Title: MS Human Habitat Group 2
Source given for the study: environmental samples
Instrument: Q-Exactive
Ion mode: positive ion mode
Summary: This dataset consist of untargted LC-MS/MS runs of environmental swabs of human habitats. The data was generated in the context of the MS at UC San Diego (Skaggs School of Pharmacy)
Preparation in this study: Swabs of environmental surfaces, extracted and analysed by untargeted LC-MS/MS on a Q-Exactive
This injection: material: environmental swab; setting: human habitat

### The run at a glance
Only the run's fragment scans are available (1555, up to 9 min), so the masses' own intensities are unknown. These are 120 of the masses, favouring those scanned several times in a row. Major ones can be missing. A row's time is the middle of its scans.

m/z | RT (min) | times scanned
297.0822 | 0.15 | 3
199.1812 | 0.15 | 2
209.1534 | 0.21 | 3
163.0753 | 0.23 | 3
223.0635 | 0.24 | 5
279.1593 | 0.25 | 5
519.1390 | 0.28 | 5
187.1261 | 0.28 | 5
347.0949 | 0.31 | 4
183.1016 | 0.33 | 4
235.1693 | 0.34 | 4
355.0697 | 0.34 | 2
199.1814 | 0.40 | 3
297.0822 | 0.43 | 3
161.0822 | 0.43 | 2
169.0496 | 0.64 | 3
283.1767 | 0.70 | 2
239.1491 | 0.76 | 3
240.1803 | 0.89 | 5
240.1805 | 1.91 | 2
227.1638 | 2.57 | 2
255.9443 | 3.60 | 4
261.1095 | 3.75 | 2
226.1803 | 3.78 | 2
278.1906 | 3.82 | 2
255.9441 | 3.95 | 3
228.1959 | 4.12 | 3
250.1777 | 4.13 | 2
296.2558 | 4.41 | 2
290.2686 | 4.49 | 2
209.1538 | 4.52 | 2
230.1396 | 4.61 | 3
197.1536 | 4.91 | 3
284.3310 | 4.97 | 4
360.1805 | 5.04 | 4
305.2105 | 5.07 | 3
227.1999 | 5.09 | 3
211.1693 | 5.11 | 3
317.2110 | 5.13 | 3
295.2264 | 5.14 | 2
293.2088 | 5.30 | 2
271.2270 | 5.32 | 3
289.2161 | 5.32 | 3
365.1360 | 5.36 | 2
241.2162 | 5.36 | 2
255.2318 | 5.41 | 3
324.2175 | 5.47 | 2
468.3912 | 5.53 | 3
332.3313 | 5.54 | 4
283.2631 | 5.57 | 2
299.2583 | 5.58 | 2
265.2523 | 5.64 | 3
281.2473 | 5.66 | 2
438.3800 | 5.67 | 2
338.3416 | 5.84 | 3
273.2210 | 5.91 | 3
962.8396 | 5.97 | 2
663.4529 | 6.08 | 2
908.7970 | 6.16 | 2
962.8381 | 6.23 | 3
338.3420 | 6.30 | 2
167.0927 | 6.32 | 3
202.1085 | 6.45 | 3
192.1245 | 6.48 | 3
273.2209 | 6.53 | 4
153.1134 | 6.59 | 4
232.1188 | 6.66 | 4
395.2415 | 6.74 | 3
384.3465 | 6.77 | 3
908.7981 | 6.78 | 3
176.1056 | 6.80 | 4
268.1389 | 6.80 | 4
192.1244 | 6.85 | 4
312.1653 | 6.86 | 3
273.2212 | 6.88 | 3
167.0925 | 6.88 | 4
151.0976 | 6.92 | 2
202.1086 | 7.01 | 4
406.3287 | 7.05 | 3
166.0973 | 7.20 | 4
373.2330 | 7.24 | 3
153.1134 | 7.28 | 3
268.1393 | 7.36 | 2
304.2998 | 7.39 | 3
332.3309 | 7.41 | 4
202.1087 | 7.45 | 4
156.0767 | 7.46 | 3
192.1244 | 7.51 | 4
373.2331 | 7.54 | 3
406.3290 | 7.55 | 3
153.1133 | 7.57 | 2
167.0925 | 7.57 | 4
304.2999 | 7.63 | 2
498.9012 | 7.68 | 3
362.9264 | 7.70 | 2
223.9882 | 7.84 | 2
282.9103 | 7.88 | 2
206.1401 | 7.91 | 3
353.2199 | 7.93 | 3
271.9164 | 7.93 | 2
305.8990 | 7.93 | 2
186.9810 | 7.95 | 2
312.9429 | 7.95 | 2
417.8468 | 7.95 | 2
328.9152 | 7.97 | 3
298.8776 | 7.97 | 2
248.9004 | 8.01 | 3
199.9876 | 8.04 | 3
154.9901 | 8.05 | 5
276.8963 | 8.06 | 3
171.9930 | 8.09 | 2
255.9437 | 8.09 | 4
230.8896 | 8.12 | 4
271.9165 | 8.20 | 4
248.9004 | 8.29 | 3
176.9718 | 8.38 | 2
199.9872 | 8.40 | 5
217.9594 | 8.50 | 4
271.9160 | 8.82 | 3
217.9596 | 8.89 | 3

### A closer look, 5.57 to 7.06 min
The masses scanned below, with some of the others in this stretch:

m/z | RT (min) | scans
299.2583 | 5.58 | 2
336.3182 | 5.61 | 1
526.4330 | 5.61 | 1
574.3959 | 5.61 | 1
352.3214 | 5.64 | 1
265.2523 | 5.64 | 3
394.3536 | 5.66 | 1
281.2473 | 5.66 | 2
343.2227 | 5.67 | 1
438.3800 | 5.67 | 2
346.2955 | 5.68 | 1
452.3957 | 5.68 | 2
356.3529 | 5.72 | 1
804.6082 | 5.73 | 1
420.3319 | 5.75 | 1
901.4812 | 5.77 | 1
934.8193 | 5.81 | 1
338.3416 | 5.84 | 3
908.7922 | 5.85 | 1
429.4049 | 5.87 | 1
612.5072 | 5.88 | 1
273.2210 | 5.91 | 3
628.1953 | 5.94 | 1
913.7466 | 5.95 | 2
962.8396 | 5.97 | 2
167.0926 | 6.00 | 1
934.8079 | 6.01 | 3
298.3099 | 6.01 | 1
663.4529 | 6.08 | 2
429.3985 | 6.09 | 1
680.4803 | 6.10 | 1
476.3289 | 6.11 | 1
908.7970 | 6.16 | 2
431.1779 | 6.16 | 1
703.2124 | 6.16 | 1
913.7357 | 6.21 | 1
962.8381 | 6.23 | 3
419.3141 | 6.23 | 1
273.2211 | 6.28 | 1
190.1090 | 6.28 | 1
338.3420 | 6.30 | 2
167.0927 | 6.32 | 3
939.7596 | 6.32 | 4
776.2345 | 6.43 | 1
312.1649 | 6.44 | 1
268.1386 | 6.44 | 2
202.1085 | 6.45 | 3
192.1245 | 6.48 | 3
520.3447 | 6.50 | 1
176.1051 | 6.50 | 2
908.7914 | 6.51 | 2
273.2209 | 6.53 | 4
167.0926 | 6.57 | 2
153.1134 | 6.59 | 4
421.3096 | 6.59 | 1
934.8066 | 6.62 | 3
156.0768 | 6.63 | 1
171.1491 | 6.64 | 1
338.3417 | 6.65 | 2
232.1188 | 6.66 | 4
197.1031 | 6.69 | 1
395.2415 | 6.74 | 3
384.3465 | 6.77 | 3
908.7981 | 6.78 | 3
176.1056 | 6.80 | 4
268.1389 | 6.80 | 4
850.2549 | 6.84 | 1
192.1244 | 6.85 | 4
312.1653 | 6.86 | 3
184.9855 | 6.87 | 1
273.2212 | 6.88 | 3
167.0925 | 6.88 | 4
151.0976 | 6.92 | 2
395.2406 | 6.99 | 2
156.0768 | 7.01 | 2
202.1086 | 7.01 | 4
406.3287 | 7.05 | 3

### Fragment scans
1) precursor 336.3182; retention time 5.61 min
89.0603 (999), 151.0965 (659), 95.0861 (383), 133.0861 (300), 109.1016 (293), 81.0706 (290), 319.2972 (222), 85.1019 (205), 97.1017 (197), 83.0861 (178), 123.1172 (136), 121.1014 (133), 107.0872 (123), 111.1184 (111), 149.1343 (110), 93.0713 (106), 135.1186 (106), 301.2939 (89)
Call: By mass alone: 123.1172 C9H15+, 121.1014 C9H13+, 109.1016 C8H13+, 97.1017 C7H13+, 95.0861 C7H11+, 89.0603 C4H9O2+, 85.1019 C6H13+, 83.0861 C6H11+, 81.0706 C6H9+. Possible markers: 89.0603 (polyethylene glycol unit). Formula: undetermined. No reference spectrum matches.

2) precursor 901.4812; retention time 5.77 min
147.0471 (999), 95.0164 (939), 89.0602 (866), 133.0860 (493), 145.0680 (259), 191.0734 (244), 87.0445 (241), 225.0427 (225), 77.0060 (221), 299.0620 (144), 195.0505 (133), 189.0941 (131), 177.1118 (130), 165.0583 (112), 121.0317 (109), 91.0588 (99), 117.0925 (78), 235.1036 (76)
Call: By mass alone: 89.0602 C4H9O2+, 87.0445 C4H7O2+. Possible markers: 89.0602 (polyethylene glycol unit). Formula: undetermined. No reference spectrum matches.

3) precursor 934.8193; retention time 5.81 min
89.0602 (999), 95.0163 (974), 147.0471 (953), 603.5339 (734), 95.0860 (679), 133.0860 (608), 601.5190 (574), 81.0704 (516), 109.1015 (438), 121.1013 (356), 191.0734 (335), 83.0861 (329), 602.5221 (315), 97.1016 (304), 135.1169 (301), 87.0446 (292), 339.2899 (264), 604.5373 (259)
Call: By mass alone: 135.1169 C10H15+, 121.1013 C9H13+, 109.1015 C8H13+, 97.1016 C7H13+, 95.0860 C7H11+, 89.0602 C4H9O2+, 87.0446 C4H7O2+, 83.0861 C6H11+, 81.0704 C6H9+. Possible markers: 89.0602 (polyethylene glycol unit). Formula: undetermined. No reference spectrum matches.

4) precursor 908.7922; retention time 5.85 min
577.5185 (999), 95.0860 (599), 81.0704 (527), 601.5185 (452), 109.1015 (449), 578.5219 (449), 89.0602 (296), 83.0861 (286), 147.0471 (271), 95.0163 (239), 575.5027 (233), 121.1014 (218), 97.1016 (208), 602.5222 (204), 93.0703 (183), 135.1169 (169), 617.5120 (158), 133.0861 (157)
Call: Tentative composition C55H106NO8+. Confidence 0.54.
Annotated peaks:
  m/z 81.0704 C6H9+
  m/z 83.0861 C6H11+
  m/z 93.0703 C7H9+
  m/z 95.0860 C7H11+
  m/z 97.1016 C7H13+
  m/z 109.1015 C8H13+
  m/z 121.1014 C9H13+
  m/z 135.1169 C10H15+

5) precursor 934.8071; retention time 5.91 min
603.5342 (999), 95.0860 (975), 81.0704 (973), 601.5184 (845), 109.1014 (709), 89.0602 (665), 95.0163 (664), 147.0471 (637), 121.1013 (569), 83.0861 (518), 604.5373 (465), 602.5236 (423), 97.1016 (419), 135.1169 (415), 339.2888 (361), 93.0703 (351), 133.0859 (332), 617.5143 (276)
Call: Tentative composition C57H108NO8+. Confidence 0.79.
Annotated peaks:
  m/z 81.0704 C6H9+
  m/z 83.0861 C6H11+
  m/z 93.0703 C7H9+
  m/z 95.0860 C7H11+
  m/z 97.1016 C7H13+
  m/z 109.1014 C8H13+
  m/z 121.1013 C9H13+
  m/z 135.1169 C10H15+
  m/z 617.5143 C39H69O5+

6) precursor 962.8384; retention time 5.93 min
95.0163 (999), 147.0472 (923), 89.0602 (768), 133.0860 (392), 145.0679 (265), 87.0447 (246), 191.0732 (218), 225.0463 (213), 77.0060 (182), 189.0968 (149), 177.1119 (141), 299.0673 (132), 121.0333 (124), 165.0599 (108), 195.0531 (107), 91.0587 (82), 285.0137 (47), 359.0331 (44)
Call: By mass alone: 89.0602 C4H9O2+, 87.0447 C4H7O2+. Possible markers: 89.0602 (polyethylene glycol unit). Formula: undetermined. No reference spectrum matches.

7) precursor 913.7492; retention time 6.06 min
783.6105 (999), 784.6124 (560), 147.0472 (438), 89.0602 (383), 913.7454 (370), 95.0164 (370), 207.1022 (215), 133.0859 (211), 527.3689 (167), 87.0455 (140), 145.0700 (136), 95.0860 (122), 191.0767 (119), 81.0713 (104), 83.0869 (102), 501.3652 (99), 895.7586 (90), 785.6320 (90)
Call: By mass alone: 95.0860 C7H11+, 89.0602 C4H9O2+. Possible markers: 89.0602 (polyethylene glycol unit). Formula: undetermined. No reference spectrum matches.

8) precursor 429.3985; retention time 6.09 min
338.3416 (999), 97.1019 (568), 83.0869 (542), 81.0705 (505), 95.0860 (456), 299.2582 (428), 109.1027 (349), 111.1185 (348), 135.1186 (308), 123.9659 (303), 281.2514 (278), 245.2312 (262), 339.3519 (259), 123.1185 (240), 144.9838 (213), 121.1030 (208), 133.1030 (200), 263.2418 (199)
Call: By mass alone: 97.1019 C7H13+, 95.0860 C7H11+, 81.0705 C6H9+. Formula: undetermined. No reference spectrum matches.

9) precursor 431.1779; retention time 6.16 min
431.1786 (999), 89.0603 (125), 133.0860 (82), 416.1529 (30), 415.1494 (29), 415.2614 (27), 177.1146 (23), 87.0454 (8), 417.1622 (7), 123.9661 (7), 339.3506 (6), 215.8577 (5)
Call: By mass alone: 89.0603 C4H9O2+. Possible markers: 89.0603 (polyethylene glycol unit). Candidate ion formulas, none certain: C17H27N4O9+, score 0.13. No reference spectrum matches.

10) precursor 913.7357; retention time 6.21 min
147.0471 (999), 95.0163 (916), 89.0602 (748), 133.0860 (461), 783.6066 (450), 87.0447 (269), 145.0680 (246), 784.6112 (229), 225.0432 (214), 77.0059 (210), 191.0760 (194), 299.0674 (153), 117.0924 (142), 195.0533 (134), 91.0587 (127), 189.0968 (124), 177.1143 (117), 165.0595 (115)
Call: By mass alone: 89.0602 C4H9O2+, 87.0447 C4H7O2+. Possible markers: 89.0602 (polyethylene glycol unit). Formula: undetermined. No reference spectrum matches.

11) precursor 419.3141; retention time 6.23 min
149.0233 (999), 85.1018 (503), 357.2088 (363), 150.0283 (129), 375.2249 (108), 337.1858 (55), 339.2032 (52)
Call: Tentatively Diisononyl phthalate, CC(C)CCCCCCOC(=O)c1ccccc1C(=O)OCCCCCCC(C)C or a related isomer (C26H42O4, [M+H]+). Confidence 0.56. Likely class: Benzene and substituted derivatives.
Annotated peaks:
  m/z 85.1018 C6H13+
  m/z 149.0233 C8H5O3+

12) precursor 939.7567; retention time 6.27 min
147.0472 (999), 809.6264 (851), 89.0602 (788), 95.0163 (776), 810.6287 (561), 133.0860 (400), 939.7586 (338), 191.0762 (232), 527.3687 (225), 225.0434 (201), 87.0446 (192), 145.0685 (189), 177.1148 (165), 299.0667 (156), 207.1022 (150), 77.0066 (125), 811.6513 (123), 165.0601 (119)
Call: By mass alone: 89.0602 C4H9O2+, 87.0446 C4H7O2+. Possible markers: 89.0602 (polyethylene glycol unit). Formula: undetermined. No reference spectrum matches.

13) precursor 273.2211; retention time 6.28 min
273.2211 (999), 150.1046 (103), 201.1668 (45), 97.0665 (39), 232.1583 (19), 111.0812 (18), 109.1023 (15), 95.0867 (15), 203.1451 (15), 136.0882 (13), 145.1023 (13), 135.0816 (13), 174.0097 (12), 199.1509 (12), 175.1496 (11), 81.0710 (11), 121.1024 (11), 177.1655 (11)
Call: C19H29O+; most likely C19H28O as [M+H]+. No structure assigned. Confidence 0.72.
Annotated peaks:
  m/z 81.0710 C6H9+
  m/z 95.0867 C7H11+
  m/z 109.1023 C8H13+
  m/z 111.0812 C7H11O+
  m/z 121.1024 C9H13+
  m/z 135.0816 C9H11O+
  m/z 136.0882 C9H12O+•
  m/z 145.1023 C11H13+
  m/z 150.1046 C10H14O+•
  m/z 175.1496 C13H19+ (loss of C6H10O)
  m/z 177.1655 C13H21+ (loss of C6H8O)
  m/z 273.2211 C19H29O+ (precursor)

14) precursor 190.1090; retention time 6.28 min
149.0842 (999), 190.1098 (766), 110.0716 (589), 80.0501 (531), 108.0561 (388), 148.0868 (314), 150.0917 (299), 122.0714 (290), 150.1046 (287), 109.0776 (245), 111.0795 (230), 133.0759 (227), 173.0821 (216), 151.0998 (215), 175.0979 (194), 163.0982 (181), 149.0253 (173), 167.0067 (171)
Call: Ion formula C9H12N5+; adduct and structure open.

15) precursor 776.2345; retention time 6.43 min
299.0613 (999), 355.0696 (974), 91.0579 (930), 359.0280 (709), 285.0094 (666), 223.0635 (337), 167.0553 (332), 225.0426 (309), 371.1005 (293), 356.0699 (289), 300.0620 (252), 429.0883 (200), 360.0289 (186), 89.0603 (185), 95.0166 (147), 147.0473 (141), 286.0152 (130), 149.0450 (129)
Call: Reads as siloxane background ion. Confidence 0.95.

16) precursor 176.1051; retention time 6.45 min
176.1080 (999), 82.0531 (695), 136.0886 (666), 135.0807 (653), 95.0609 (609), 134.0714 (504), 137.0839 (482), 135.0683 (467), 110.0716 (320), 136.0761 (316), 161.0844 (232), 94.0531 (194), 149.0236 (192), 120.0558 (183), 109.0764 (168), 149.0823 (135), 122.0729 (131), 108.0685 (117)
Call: Mass differences fit 3 H2O to 122.0729. By mass alone: 134.0714 C7H8N3+, 120.0558 C6H6N3+, 110.0716 C5H8N3+, 109.0764 C6H9N2+. Possible markers: 110.0716 (histidine immonium). Formula: undetermined. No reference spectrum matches.

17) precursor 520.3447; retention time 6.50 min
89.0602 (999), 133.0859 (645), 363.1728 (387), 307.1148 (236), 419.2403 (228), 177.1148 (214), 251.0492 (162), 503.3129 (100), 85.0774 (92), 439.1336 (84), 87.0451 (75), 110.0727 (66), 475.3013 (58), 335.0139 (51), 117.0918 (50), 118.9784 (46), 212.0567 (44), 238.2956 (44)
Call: By mass alone: 89.0602 C4H9O2+, 87.0451 C4H7O2+. Possible markers: 89.0602 (polyethylene glycol unit). Formula: undetermined. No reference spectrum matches.

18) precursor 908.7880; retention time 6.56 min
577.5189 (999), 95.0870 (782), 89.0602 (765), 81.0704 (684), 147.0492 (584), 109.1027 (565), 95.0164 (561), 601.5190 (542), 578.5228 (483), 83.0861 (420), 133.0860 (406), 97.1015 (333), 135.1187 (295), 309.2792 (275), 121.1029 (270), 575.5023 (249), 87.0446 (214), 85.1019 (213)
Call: By mass alone: 97.1015 C7H13+, 89.0602 C4H9O2+, 87.0446 C4H7O2+, 85.1019 C6H13+, 83.0861 C6H11+, 81.0704 C6H9+. Possible markers: 89.0602 (polyethylene glycol unit). Formula: undetermined. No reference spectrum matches.

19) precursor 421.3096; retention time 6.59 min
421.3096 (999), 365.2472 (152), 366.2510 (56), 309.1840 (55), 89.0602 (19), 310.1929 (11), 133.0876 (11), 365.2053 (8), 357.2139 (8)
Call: Mass differences fit C4H8 to 365.2472. By mass alone: 89.0602 C4H9O2+. Formula: undetermined. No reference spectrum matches.

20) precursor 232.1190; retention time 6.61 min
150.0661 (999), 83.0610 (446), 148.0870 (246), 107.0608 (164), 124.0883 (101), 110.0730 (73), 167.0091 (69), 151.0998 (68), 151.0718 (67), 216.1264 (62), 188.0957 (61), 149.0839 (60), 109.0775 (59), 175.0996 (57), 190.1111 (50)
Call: Tentative composition C11H14N5O+. This spectrum alone may not be enough to confirm it. Confidence 0.70.
Annotated peaks:
  m/z 83.0610 C4H7N2+
  m/z 107.0608 C6H7N2+
  m/z 124.0883 C6H10N3+
  m/z 148.0870 C8H10N3+ (loss of C3H4N2O)
  m/z 150.0661 C7H8N3O+ (loss of C4H6N2)

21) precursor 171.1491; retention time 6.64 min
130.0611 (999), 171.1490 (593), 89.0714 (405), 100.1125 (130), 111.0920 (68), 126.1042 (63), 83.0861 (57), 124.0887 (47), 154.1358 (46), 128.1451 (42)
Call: Tentative composition C9H19N2O+.

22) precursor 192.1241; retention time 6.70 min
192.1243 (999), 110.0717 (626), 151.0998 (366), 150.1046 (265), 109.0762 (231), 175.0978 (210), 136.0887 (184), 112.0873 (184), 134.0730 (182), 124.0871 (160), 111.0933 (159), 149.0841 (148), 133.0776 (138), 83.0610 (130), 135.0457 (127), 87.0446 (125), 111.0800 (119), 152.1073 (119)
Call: Ion formula C9H14N5+; adduct and structure open. A better scan would help confirm this.

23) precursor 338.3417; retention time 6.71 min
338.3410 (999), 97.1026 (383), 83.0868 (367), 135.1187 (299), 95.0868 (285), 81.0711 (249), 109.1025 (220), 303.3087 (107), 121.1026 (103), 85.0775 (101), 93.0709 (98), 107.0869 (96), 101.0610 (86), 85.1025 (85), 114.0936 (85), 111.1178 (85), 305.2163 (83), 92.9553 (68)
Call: By mass alone: 111.1178 C8H15+, 93.0709 C7H9+. Formula: undetermined. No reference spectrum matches.

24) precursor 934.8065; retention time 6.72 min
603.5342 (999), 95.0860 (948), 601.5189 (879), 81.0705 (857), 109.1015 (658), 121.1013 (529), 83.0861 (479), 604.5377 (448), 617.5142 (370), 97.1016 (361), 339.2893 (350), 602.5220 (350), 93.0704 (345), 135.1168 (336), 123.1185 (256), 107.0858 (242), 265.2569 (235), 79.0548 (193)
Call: Tentative composition C57H108NO8+. Confidence 0.79.
Annotated peaks:
  m/z 79.0548 C6H7+
  m/z 81.0705 C6H9+
  m/z 83.0861 C6H11+
  m/z 93.0704 C7H9+
  m/z 95.0860 C7H11+
  m/z 97.1016 C7H13+
  m/z 107.0858 C8H11+
  m/z 109.1015 C8H13+
  m/z 121.1013 C9H13+
  m/z 135.1168 C10H15+
  m/z 339.2893 C21H39O3+
  m/z 601.5189 C39H69O4+
  m/z 617.5142 C39H69O5+

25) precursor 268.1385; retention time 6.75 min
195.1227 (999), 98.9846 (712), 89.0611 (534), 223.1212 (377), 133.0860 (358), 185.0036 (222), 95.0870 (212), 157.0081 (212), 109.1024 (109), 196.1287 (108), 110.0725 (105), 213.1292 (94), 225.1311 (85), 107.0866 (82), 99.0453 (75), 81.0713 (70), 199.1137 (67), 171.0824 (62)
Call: Tentative composition C10H22NO7+. This spectrum alone may not be enough to confirm it.

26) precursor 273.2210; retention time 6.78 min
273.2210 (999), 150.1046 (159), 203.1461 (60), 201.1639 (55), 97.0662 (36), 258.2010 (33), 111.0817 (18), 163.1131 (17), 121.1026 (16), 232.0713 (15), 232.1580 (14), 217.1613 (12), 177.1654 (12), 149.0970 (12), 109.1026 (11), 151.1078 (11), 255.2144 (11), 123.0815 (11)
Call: C19H29O+; most likely C19H28O as [M+H]+. No structure assigned. Confidence 0.72.
Annotated peaks:
  m/z 97.0662 C6H9O+
  m/z 109.1026 C8H13+
  m/z 111.0817 C7H11O+
  m/z 121.1026 C9H13+
  m/z 123.0815 C8H11O+
  m/z 149.0970 C10H13O+
  m/z 150.1046 C10H14O+•
  m/z 163.1131 C11H15O+
  m/z 177.1654 C13H21+ (loss of C6H8O)
  m/z 201.1639 C15H21+ (loss of C4H8O)
  m/z 273.2210 C19H29O+ (precursor)

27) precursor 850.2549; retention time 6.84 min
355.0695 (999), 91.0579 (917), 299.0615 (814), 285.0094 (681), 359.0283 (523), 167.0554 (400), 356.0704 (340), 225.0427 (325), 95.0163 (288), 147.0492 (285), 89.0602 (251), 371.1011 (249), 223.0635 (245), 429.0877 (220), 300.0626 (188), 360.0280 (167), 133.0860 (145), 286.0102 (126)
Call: Reads as siloxane background ion. Confidence 0.95.

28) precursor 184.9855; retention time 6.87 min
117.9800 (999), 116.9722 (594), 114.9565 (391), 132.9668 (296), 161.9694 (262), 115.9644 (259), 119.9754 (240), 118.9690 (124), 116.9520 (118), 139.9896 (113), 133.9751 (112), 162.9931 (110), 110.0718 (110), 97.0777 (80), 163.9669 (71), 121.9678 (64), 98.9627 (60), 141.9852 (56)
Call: Reads as inorganic or metal-containing ion. Confidence 0.80.

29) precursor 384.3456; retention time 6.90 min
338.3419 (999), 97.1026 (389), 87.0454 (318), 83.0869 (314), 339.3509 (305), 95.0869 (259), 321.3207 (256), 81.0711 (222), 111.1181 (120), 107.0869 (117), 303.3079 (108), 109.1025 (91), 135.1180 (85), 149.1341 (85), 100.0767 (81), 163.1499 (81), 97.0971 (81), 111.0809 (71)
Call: C23H46NO3+; most likely C23H45NO3 as [M+H]+. No structure assigned. A better scan would help confirm this. Confidence 0.85.
Annotated peaks:
  m/z 81.0711 C6H9+
  m/z 95.0869 C7H11+
  m/z 100.0767 C5H10NO+
  m/z 107.0869 C8H11+
  m/z 109.1025 C8H13+
  m/z 111.0809 C7H11O+
  m/z 111.1181 C8H15+
  m/z 135.1180 C10H15+
  m/z 338.3419 C22H44NO+ (loss of CH2O2)

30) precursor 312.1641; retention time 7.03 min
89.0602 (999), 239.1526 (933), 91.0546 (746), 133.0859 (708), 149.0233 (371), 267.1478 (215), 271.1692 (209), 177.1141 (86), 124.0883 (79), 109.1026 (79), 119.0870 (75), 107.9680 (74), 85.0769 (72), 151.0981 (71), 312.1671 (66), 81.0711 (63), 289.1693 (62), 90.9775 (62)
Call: By mass alone: 91.0546 C7H7+, 89.0602 C4H9O2+, 85.0769 C4H9N2+. Possible markers: 91.0546 (benzyl or tropylium), 89.0602 (polyethylene glycol unit). Formula: undetermined. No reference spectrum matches.

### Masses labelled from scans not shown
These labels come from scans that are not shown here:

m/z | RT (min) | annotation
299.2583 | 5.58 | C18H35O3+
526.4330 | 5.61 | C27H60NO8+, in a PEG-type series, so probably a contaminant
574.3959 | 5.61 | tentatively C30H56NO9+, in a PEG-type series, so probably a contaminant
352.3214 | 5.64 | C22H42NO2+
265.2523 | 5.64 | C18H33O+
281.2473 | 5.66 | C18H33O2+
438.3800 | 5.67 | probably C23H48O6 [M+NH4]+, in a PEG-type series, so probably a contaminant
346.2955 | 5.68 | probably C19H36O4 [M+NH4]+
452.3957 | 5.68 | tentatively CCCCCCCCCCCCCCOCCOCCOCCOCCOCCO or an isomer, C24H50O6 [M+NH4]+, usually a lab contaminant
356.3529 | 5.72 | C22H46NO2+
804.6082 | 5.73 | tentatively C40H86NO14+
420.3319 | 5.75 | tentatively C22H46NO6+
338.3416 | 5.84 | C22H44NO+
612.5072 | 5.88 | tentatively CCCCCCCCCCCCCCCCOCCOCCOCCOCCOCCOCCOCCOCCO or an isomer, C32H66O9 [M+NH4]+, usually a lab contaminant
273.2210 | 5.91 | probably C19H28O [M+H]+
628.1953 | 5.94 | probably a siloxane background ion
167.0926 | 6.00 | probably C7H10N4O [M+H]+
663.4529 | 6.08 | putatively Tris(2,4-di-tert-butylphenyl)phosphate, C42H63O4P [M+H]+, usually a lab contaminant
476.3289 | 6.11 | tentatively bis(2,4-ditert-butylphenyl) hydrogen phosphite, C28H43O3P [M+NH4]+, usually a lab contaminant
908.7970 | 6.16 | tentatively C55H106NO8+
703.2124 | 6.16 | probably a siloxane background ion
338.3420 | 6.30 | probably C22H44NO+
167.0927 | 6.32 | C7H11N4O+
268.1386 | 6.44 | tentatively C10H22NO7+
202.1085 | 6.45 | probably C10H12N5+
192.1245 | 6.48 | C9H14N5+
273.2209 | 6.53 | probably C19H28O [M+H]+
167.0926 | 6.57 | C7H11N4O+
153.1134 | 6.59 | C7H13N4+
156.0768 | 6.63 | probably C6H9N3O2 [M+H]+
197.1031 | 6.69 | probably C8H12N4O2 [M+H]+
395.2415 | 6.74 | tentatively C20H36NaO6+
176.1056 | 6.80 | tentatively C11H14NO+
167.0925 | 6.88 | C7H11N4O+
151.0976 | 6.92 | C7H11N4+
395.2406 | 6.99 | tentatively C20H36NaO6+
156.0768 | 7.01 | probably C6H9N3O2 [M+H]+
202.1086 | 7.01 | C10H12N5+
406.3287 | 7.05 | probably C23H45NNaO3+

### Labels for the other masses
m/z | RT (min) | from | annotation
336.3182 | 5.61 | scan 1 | unknown
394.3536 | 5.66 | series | probably an ethoxylated polymer, one of a series 44.026 Da apart in neutral mass
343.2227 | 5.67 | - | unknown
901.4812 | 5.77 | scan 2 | unknown
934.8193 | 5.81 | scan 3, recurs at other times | unknown (perhaps background, or a peak's tail)
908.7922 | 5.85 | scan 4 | tentatively C55H106NO8+
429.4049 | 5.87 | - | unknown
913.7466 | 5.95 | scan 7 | unknown
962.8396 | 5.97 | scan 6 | unknown
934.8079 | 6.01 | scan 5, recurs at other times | tentatively C57H108NO8+ (perhaps background, or a peak's tail)
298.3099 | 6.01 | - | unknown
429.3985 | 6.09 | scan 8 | unknown
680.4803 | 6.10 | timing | probably [M+NH4]+ of the molecule that gives 663.4529 (putatively Tris(2,4-di-tert-butylphenyl)phosphate), usually a lab contaminant
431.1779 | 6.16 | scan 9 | unknown
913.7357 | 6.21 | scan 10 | unknown
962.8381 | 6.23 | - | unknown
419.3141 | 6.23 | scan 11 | tentatively Diisononyl phthalate or an isomer, C26H42O4 [M+H]+, usually a lab contaminant
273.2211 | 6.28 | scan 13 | probably C19H28O [M+H]+
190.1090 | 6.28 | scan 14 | probably C9H12N5+
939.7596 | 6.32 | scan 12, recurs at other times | unknown (perhaps background, or a peak's tail)
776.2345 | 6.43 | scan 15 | probably a siloxane background ion
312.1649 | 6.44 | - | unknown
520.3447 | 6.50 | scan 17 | unknown
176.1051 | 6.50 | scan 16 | unknown
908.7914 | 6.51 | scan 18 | unknown
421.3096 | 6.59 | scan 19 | unknown
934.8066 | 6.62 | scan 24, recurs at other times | tentatively C57H108NO8+ (perhaps background, or a peak's tail)
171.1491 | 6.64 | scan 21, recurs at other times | tentatively C9H19N2O+ (perhaps background, or a peak's tail)
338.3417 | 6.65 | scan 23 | unknown
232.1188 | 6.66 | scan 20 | tentatively C11H14N5O+
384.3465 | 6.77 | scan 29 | probably C23H45NO3 [M+H]+
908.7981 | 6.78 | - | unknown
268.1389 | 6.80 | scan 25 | tentatively C10H22NO7+
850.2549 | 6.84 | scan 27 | probably a siloxane background ion
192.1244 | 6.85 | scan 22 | probably C9H14N5+
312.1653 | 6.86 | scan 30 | unknown
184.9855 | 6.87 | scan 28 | probably an inorganic or metal-containing ion
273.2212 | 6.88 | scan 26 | probably C19H28O [M+H]+

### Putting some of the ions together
- At 6.08 min, 2 masses probably come from one molecule, putatively Tris(2,4-di-tert-butylphenyl)phosphate (C42H63O4P), usually a lab contaminant: 663.4529 [M+H]+ and 680.4803 [M+NH4]+.